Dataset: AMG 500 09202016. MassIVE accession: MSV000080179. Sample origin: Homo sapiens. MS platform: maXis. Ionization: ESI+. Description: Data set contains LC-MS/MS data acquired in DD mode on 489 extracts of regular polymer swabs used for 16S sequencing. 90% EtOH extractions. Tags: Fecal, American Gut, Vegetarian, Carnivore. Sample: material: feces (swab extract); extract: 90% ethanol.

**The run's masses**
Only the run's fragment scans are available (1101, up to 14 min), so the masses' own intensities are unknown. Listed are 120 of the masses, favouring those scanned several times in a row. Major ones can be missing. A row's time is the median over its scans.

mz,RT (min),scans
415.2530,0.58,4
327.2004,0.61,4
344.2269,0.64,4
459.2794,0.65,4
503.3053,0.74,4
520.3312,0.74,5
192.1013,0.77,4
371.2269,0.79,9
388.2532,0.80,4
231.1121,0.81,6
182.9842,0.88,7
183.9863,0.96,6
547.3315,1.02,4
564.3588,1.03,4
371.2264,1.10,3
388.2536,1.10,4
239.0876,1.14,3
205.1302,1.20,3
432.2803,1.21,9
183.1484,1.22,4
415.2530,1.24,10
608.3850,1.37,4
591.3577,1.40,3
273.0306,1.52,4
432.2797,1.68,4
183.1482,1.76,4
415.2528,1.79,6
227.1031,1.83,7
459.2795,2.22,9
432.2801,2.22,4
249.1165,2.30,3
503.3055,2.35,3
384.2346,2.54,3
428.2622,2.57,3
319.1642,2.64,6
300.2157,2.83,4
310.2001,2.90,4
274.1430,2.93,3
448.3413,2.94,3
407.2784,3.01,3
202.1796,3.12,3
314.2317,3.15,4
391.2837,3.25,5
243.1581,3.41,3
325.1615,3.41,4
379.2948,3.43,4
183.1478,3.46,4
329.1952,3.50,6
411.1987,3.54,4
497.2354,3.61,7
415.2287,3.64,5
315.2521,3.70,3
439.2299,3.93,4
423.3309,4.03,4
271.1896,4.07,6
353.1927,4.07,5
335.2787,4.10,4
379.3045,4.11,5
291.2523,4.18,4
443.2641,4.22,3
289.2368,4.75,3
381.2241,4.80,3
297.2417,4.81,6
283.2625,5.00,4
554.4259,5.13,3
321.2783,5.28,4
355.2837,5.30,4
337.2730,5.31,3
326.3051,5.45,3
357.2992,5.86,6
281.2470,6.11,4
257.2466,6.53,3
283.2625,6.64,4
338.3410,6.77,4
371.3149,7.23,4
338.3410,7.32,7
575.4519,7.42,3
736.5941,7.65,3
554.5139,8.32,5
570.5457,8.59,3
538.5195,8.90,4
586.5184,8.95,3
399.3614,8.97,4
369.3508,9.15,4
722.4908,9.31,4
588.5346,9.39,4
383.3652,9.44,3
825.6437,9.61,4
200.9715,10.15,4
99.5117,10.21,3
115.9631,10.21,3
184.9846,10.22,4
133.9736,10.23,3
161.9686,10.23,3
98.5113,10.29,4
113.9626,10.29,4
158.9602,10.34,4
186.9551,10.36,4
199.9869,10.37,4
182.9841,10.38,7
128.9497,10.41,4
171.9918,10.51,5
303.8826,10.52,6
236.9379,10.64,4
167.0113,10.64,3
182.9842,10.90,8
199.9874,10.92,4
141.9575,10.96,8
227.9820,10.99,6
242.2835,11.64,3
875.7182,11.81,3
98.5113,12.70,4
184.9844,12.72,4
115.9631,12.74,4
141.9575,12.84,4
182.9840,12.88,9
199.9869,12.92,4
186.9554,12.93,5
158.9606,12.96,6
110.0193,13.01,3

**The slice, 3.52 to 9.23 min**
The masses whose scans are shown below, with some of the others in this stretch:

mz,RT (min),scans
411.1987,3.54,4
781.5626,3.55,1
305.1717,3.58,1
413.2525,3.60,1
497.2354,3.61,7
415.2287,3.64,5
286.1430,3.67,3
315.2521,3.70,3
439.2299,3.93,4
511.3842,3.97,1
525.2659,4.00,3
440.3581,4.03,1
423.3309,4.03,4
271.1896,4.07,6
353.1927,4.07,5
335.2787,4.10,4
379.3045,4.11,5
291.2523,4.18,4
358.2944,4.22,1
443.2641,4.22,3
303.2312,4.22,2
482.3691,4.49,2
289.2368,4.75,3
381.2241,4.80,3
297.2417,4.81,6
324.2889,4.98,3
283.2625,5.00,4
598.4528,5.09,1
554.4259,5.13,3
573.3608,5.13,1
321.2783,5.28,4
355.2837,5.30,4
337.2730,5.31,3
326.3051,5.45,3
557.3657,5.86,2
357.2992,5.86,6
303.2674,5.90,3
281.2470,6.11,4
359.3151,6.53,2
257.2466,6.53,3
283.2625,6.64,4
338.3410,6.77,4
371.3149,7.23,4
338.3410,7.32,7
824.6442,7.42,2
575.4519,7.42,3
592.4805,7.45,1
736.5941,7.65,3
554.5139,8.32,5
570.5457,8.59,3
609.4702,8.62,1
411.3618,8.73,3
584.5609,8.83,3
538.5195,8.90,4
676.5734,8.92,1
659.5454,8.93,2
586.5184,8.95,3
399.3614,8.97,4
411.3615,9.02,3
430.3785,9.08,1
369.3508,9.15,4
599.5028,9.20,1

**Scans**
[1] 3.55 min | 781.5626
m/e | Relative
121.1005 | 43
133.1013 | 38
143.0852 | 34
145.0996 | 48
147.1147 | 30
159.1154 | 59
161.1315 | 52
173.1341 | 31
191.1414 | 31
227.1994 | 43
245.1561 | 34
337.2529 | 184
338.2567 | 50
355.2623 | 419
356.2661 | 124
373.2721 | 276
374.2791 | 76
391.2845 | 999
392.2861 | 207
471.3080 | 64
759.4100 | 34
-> Ion formula C48H77O8+; adduct and structure open.

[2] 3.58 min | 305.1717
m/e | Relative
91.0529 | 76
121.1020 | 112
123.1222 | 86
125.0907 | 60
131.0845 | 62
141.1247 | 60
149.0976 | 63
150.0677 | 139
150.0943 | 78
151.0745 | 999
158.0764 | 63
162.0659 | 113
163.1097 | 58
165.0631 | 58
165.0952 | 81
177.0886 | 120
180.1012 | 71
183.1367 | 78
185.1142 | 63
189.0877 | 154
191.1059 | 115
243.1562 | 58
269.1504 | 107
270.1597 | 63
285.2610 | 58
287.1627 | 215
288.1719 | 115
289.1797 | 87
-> Tentative composition C16H26NaO4+.
Peak assignments: 91.0529 C7H7+; 131.0845 C10H11+; 151.0745 C9H11O2+; 162.0659 C10H10O2+•; 163.1097 C11H15O+; 177.0886 C11H13O2+; 183.1367 C11H19O2+; 185.1142 C8H18NaO3+; 189.0877 C10H14NaO2+; 191.1059 C12H15O2+

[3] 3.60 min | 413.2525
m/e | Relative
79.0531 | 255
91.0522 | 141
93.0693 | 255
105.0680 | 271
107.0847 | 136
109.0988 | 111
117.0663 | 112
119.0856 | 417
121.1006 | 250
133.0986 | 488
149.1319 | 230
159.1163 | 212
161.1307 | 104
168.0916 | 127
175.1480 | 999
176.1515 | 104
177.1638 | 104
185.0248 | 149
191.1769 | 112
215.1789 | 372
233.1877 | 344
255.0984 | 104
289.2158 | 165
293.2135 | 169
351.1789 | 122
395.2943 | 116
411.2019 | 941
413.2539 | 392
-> Ion formula C22H37O7+; adduct and structure open. This scan alone may not settle the call.

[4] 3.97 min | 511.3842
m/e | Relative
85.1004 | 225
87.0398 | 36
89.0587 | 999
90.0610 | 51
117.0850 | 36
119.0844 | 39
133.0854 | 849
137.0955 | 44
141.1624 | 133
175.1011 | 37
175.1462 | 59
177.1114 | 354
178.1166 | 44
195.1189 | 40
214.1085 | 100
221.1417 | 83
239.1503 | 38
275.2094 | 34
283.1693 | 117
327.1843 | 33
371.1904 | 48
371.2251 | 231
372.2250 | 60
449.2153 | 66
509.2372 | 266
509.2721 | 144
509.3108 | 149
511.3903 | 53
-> Ion C26H55O9+, likely [M+H]+ of C26H54O9; structure open. Likely class: Organooxygen compounds.
Peak assignments: 85.1004 C6H13+; 89.0587 C4H9O2+; 133.0854 C6H13O3+; 137.0955 C9H13O+; 141.1624 C10H21+; 175.1462 C13H19+; 177.1114 C8H17O4+; 371.2251 C16H35O9+

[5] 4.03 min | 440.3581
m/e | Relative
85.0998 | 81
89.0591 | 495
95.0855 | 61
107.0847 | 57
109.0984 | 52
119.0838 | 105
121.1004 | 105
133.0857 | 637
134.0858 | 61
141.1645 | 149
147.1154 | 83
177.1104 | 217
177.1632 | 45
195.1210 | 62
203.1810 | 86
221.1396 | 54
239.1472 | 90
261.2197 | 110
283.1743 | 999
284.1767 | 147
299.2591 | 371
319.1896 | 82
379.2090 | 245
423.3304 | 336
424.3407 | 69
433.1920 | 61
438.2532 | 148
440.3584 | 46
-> Ion C22H50NO7+, likely [M+NH4]+ of C22H46O7; structure open.
Structure candidates for C22H46O7 [M+NH4]+, most likely first: 0.21 CCCCCCCCCCOCCOCCOCCOCCOCCOCCO; 0.04 CCCCCCCC(C)COCCOCCOCCOCCOCCOCCO; 0.75 none of these
Peak assignments: 85.0998 C6H13+; 89.0591 C4H9O2+; 95.0855 C7H11+; 107.0847 C8H11+; 119.0838 C9H11+; 121.1004 C9H13+; 133.0857 C6H13O3+; 147.1154 C11H15+; 177.1104 C8H17O4+; 177.1632 C13H21+; 195.1210 C8H19O5+; 239.1472 C10H23O6+; 283.1743 C12H27O7+; 423.3304 C22H47O7+ loss of NH3; 440.3584 C22H50NO7+ (precursor)

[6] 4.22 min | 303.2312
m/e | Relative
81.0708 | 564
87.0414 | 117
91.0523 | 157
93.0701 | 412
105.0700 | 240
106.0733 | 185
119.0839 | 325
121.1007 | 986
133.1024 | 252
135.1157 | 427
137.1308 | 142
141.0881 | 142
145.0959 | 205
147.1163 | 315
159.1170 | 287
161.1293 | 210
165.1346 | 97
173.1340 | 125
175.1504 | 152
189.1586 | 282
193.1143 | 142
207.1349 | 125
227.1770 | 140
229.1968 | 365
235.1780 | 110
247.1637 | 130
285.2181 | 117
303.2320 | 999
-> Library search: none. No confident formula. Losses from the precursor: H2O to 285.2181. Fragments with one fitting formula: 147.1163 C11H15+, 137.1308 C10H17+, 135.1157 C10H15+, 121.1007 C9H13+, 119.0839 C9H11+, 105.0700 C8H9+, 93.0701 C7H9+.

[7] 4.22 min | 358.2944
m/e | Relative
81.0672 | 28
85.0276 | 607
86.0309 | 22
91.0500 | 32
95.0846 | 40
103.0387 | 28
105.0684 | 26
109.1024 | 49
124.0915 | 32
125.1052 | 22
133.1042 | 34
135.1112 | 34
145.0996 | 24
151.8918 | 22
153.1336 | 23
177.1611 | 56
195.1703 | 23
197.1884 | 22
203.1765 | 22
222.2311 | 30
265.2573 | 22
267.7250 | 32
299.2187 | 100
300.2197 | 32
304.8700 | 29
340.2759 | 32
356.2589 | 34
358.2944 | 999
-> [M+H]+ of CAR 13:0, C20H39NO4 (rule-based lipid annotation).
Peak assignments: 85.0276 C4H5O2+; 95.0846 C7H11+; 103.0387 C4H7O3+; 105.0684 C8H9+; 145.0996 C11H13+; 299.2187 C17H31O4+ loss of C3H9N; 358.2944 C20H40NO4+ (precursor)

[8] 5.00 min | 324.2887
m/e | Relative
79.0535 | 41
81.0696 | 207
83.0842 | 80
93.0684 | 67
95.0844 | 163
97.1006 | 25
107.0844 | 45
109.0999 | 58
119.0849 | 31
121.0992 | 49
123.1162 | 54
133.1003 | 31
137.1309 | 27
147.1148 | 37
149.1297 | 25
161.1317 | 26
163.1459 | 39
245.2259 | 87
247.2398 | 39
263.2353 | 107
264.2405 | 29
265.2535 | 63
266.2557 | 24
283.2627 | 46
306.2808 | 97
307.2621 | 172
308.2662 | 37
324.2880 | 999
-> Ion formula C20H38NO2+; adduct and structure open.
Peak assignments: 79.0535 C6H7+; 81.0696 C6H9+; 83.0842 C6H11+; 93.0684 C7H9+; 95.0844 C7H11+; 97.1006 C7H13+; 107.0844 C8H11+; 109.0999 C8H13+; 119.0849 C9H11+; 123.1162 C9H15+; 133.1003 C10H13+; 137.1309 C10H17+; 147.1148 C11H15+; 161.1317 C12H17+; 245.2259 C18H29+; 247.2398 C18H31+ loss of C2H7NO2; 263.2353 C18H31O+ loss of C2H7NO; 283.2627 C18H35O2+ loss of C2H3N; 307.2621 C20H35O2+ loss of NH3; 324.2880 C20H38NO2+ (precursor)

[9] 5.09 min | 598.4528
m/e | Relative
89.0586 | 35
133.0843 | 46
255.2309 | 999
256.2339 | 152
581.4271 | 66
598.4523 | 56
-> [M+NH4]+ of C30H60O10; probably CCCCCCCCCCCCCC(=O)OCCOCCOCCOCCOCCOCCOCCOCCO or a near isomer. Likely class: Fatty Acyls.
Peak assignments: 133.0843 C6H13O3+; 255.2309 C16H31O2+; 598.4523 C30H64NO10+ (precursor)

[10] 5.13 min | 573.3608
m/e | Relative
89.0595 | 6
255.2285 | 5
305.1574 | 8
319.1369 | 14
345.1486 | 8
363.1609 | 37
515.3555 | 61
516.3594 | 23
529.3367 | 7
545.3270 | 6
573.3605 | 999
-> Ion C28H54NaO10+, likely [M+Na]+ of C28H54O10; structure open.
Structure candidates for C28H54O10 [M+Na]+, most likely first: 0.22 CCCCCCCCCCCCCC(=O)OCCOCCOCCOCCOCCOCCOCC(=O)O (in silico); 0.78 none of these
Peak assignments: 89.0595 C4H9O2+; 255.2285 C16H31O2+; 305.1574 C14H25O7+; 319.1369 C14H23O8+; 345.1486 C14H26NaO8+; 515.3555 C28H51O8+; 545.3270 C26H50NaO10+ loss of C2H4; 573.3605 C28H54NaO10+ (precursor)

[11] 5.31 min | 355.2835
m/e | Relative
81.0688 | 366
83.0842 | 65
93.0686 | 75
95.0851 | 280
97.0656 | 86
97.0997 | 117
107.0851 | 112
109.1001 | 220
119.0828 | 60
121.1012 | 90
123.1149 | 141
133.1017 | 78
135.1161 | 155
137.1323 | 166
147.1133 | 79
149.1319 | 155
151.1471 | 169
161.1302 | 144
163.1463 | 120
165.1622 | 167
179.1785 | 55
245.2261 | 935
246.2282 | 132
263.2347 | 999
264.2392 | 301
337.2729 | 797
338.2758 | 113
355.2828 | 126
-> MG 18:2, C21H38O4, [M+H]+ (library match). (monoacylglycerol).
Peak assignments: 81.0688 C6H9+; 83.0842 C6H11+; 93.0686 C7H9+; 95.0851 C7H11+; 97.0997 C7H13+; 107.0851 C8H11+; 109.1001 C8H13+; 121.1012 C9H13+; 135.1161 C10H15+; 137.1323 C10H17+; 149.1319 C11H17+; 151.1471 C11H19+; 163.1463 C12H19+; 165.1622 C12H21+; 179.1785 C13H23+; 263.2347 C18H31O+ loss of C3H8O3; 337.2729 C21H37O3+ loss of H2O; 355.2828 C21H39O4+ (precursor)

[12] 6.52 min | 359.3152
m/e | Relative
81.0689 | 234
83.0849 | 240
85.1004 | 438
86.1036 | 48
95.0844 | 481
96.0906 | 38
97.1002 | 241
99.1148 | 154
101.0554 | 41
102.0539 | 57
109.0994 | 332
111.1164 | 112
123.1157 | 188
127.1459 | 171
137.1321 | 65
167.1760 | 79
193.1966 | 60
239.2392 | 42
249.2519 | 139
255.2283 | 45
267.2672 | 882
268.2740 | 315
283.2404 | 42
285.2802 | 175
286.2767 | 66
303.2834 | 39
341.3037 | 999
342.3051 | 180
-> C21H42O4, [M+H]+: MG 18:0 or an isomer (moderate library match). Class: monoacylglycerol.
Peak assignments: 81.0689 C6H9+; 83.0849 C6H11+; 85.1004 C6H13+; 95.0844 C7H11+; 97.1002 C7H13+; 109.0994 C8H13+; 111.1164 C8H15+; 123.1157 C9H15+; 137.1321 C10H17+; 267.2672 C18H35O+ loss of C3H8O3; 341.3037 C21H41O3+ loss of H2O

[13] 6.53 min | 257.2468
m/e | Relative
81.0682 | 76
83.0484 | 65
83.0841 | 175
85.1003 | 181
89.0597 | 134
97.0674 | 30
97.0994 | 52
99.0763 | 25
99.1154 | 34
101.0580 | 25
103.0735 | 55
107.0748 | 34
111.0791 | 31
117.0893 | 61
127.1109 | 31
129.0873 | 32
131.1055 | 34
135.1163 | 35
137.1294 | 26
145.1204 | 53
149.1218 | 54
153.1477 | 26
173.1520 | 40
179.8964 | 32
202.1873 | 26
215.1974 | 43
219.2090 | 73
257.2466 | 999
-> Ion formula C16H33O2+; adduct and structure open. Likely class: Fatty Acyls.
Structure candidates for C16H32O2 [M+H]+, most likely first: 0.14 Methyl pentadecanoate, CCCCCCCCCCCCCCC(=O)OC; 0.04 Palmitic acid, CCCCCCCCCCCCCCCC(=O)O; 0.82 none of these
Peak assignments: 83.0484 C5H7O+; 83.0841 C6H11+; 85.1003 C6H13+; 99.1154 C7H15+; 101.0580 C5H9O2+; 111.0791 C7H11O+; 117.0893 C6H13O2+; 127.1109 C8H15O+; 131.1055 C7H15O2+; 135.1163 C10H15+; 145.1204 C8H17O2+; 173.1520 C10H21O2+ loss of C6H12; 257.2466 C16H33O2+ (precursor)

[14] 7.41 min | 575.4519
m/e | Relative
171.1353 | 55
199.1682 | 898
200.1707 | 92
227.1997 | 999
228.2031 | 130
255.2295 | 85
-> [M+H]+ of C32H62O8; probably CCCCCCCCCCCC(=O)OCCOCCOCCOCCOCCOC(=O)CCCCCCCCC or a near isomer. Likely class: Glycerolipids.
Peak assignments: 199.1682 C12H23O2+; 227.1997 C14H27O2+; 255.2295 C16H31O2+

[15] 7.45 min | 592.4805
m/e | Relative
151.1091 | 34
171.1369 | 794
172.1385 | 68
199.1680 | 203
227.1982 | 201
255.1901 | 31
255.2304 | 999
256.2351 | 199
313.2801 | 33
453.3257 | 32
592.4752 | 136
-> Appears at about the same time as scan 14, and the two masses fit one molecule, C32H62O8, as [M+H]+ there and [M+NH4]+ here. The ion is then C32H66NO8+.
Structure candidates for C32H62O8 [M+NH4]+, most likely first: 0.20 CCCCCCCCCCCCCC(=O)OCCOCCOCCOCCOCCOC(=O)CCCCCCC (in silico); 0.04 CCCCCCCCCCCC(=O)OCCOCCOCCOCCOCCOC(=O)CCCCCCCCC; 0.76 none of these
Peak assignments: 171.1369 C10H19O2+; 199.1680 C12H23O2+; 227.1982 C14H27O2+; 255.2304 C16H31O2+; 592.4752 C32H66NO8+ (precursor)

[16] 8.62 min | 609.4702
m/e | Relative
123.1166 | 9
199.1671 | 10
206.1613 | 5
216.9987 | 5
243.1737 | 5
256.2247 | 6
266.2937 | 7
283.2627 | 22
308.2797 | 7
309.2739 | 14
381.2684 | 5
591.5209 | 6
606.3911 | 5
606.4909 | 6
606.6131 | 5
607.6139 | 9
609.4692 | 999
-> Ion C34H66NaO7+, likely [M+Na]+ of C34H66O7; structure open. This ion alone may not settle the call.
Peak assignments: 123.1166 C9H15+; 199.1671 C12H23O2+; 243.1737 C17H23O+; 283.2627 C18H35O2+; 309.2739 C18H38NaO2+; 609.4692 C34H66NaO7+ (precursor)

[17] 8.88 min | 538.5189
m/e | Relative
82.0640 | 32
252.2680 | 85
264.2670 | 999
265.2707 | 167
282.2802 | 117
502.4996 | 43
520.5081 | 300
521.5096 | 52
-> Lipid Cer 18:1;O2/16:0 (C34H67NO3, [M+H]+), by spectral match.
Peak assignments: 252.2680 C17H34N+; 264.2670 C18H34N+

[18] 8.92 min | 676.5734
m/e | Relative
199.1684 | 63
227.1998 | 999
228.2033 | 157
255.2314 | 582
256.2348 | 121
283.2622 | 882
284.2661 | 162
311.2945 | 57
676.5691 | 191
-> [M+NH4]+ of C38H74O8; probably CCCCCCCCCCCCCCCC(=O)OCCOCCOCCOCCOCCOC(=O)CCCCCCCCCCC or a near isomer.
Peak assignments: 199.1684 C12H23O2+; 227.1998 C14H27O2+; 255.2314 C16H31O2+; 283.2622 C18H35O2+; 676.5691 C38H78NO8+ (precursor)

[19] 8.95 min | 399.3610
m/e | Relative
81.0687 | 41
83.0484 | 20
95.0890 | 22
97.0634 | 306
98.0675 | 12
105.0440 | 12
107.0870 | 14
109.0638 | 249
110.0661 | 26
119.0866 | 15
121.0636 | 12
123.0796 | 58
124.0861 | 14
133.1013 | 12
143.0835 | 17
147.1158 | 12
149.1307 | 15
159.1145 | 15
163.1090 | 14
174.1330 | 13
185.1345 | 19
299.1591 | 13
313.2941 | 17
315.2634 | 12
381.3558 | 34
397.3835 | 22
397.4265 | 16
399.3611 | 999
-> Ion C28H47O+, likely [M+H]+ of C28H46O; structure open. Likely class: Steroids and steroid derivatives.
Peak assignments: 81.0687 C6H9+; 83.0484 C5H7O+; 97.0634 C6H9O+; 109.0638 C7H9O+; 121.0636 C8H9O+; 123.0796 C8H11O+; 143.0835 C11H11+; 149.1307 C11H17+; 399.3611 C28H47O+ (precursor)

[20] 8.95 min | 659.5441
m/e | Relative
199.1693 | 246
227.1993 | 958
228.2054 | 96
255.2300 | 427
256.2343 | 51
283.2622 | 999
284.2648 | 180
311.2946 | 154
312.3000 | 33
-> Comes out with scan 18, and the two masses fit one molecule, C38H74O8, as [M+NH4]+ there and [M+H]+ here. The ion is then C38H75O8+.
Peak assignments: 227.1993 C14H27O2+; 255.2300 C16H31O2+; 283.2622 C18H35O2+

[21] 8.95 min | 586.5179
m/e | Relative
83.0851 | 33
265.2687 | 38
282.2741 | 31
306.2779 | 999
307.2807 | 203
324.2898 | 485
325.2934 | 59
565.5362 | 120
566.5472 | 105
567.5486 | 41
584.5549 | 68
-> Ion C38H68NO3+, likely [M+H]+ of C38H67NO3; structure open. Likely class: Fatty Acyls. This scan alone may not settle the call.
Structure candidates for C38H67NO3 [M+H]+, most likely first: 0.14 CCCCCC=CCC=CCCCCCCCC(=O)NCCOC(=O)CCCCCCCC=CCC=CCCCCC (in silico); 0.11 CCCCCC=CCC=CCCCCCCCC(=O)N(CCO)C(=O)CCCCCCCC=CCC=CCCCCC; 0.75 none of these
Peak assignments: 306.2779 C20H36NO+

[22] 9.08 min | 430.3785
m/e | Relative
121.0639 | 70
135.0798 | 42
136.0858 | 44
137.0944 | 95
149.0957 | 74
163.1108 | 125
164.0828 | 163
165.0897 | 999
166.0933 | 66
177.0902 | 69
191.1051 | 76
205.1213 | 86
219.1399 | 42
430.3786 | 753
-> Tentative: alpha-Tocopherol (C29H50O2, [M]+), c12c(C)c(C)c(O)c(C)c1CCC(C)(CCCC(C)CCCC(C)CCCC(C)C)O2, or a close isomer. Branching and double-bond position are not determined by this spectrum.
Peak assignments: 163.1108 C11H15O+; 165.0897 C10H13O2+; 205.1213 C13H17O2+; 430.3786 C29H50O2+ (precursor)

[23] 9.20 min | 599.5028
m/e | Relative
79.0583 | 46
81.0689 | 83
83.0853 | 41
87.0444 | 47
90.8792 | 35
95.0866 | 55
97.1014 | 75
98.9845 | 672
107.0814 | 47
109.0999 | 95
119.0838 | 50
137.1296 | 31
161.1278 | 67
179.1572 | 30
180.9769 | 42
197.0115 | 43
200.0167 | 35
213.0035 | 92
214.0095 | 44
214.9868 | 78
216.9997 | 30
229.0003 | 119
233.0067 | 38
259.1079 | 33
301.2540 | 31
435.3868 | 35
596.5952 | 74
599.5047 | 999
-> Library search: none. No confident formula. Fragments with one fitting formula: 119.0838 C9H11+, 109.0999 C8H13+, 83.0853 C6H11+, 81.0689 C6H9+.

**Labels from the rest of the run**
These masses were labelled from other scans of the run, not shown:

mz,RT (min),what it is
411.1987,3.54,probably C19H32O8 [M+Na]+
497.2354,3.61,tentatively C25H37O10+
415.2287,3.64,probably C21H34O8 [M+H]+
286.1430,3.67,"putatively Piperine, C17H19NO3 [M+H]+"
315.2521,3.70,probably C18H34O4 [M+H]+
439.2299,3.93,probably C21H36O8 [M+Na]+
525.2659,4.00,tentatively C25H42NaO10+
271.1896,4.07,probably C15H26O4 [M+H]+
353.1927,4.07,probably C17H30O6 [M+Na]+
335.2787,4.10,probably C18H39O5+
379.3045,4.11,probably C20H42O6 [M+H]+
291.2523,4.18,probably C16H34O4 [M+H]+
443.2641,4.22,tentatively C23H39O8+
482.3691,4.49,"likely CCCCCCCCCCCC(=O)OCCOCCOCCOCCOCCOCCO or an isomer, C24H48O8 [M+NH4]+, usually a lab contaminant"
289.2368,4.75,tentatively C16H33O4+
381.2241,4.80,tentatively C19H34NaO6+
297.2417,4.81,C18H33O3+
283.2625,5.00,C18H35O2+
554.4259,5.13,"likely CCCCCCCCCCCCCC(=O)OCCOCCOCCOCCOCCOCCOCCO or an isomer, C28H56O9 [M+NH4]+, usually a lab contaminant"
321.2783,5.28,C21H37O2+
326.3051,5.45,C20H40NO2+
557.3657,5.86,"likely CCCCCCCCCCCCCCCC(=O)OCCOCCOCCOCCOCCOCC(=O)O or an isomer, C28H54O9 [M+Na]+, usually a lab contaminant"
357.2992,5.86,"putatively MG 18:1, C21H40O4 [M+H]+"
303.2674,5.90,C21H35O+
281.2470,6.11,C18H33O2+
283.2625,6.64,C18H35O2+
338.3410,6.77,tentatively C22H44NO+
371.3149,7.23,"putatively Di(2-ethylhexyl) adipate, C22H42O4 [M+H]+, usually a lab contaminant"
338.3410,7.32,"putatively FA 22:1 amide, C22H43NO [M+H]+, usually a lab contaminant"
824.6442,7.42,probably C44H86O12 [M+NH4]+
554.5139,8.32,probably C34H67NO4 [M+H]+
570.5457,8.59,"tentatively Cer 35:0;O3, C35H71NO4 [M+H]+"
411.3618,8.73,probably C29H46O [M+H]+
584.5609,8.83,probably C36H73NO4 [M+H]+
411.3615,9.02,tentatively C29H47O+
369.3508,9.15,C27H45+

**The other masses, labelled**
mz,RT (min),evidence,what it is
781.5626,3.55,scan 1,probably C48H77O8+
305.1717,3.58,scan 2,tentatively C16H26NaO4+
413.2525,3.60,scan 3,probably C22H37O7+
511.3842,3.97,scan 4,probably C26H54O9 [M+H]+
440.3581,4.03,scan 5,probably C22H46O7 [M+NH4]+
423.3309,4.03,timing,probably [M+H]+ of the molecule that gives 440.3581 (C22H46O7)
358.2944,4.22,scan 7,"CAR 13:0, C20H39NO4 [M+H]+"
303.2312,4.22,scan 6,unassigned
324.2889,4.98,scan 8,C20H38NO2+
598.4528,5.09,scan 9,"likely CCCCCCCCCCCCCC(=O)OCCOCCOCCOCCOCCOCCOCCOCCO or an isomer, C30H60O10 [M+NH4]+, usually a lab contaminant"
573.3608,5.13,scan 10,probably C28H54O10 [M+Na]+
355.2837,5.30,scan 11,"putatively MG 18:2, C21H38O4 [M+H]+"
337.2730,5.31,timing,probably [M+H-H2O]+ of the molecule that gives 355.2837 (putatively MG 18:2)
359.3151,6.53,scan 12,"tentatively MG 18:0 or an isomer, C21H42O4 [M+H]+"
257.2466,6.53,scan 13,C16H33O2+
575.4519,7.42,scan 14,"likely CCCCCCCCCCCC(=O)OCCOCCOCCOCCOCCOC(=O)CCCCCCCCC or an isomer, C32H62O8 [M+H]+, usually a lab contaminant"
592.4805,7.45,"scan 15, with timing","probably [M+NH4]+ of the molecule that gives 575.4519 (C32H62O8), usually a lab contaminant"
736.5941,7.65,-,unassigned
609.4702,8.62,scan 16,probably C34H66O7 [M+Na]+
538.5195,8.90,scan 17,"putatively Cer 18:1;O2/16:0, C34H67NO3 [M+H]+"
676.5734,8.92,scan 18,"likely CCCCCCCCCCCCCCCC(=O)OCCOCCOCCOCCOCCOC(=O)CCCCCCCCCCC or an isomer, C38H74O8 [M+NH4]+, usually a lab contaminant"
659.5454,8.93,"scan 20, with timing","probably [M+H]+ of the molecule that gives 676.5734 (C38H74O8), usually a lab contaminant"
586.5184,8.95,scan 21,probably C38H67NO3 [M+H]+
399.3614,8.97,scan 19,probably C28H46O [M+H]+
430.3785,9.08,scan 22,"tentatively alpha-Tocopherol or an isomer, C29H50O2 [M]+"
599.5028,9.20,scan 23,unassigned

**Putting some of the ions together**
- At 4.03 min, 2 masses probably come from one molecule, C22H46O7: 440.3581 [M+NH4]+ and 423.3309 [M+H]+.
- At 5.30 min, 2 masses probably come from one molecule, putatively MG 18:2 (C21H38O4): 355.2837 [M+H]+ and 337.2730 [M+H-H2O]+.
- At 7.42 min, 2 masses probably come from one molecule, likely CCCCCCCCCCCC(=O)OCCOCCOCCOCCOCCOC(=O)CCCCCCCCC or an isomer (C32H62O8), usually a lab contaminant: 575.4519 [M+H]+ and 592.4805 [M+NH4]+.
- At 8.92 min, 2 masses probably come from one molecule, likely CCCCCCCCCCCCCCCC(=O)OCCOCCOCCOCCOCCOC(=O)CCCCCCCCCCC or an isomer (C38H74O8), usually a lab contaminant: 676.5734 [M+NH4]+ and 659.5454 [M+H]+.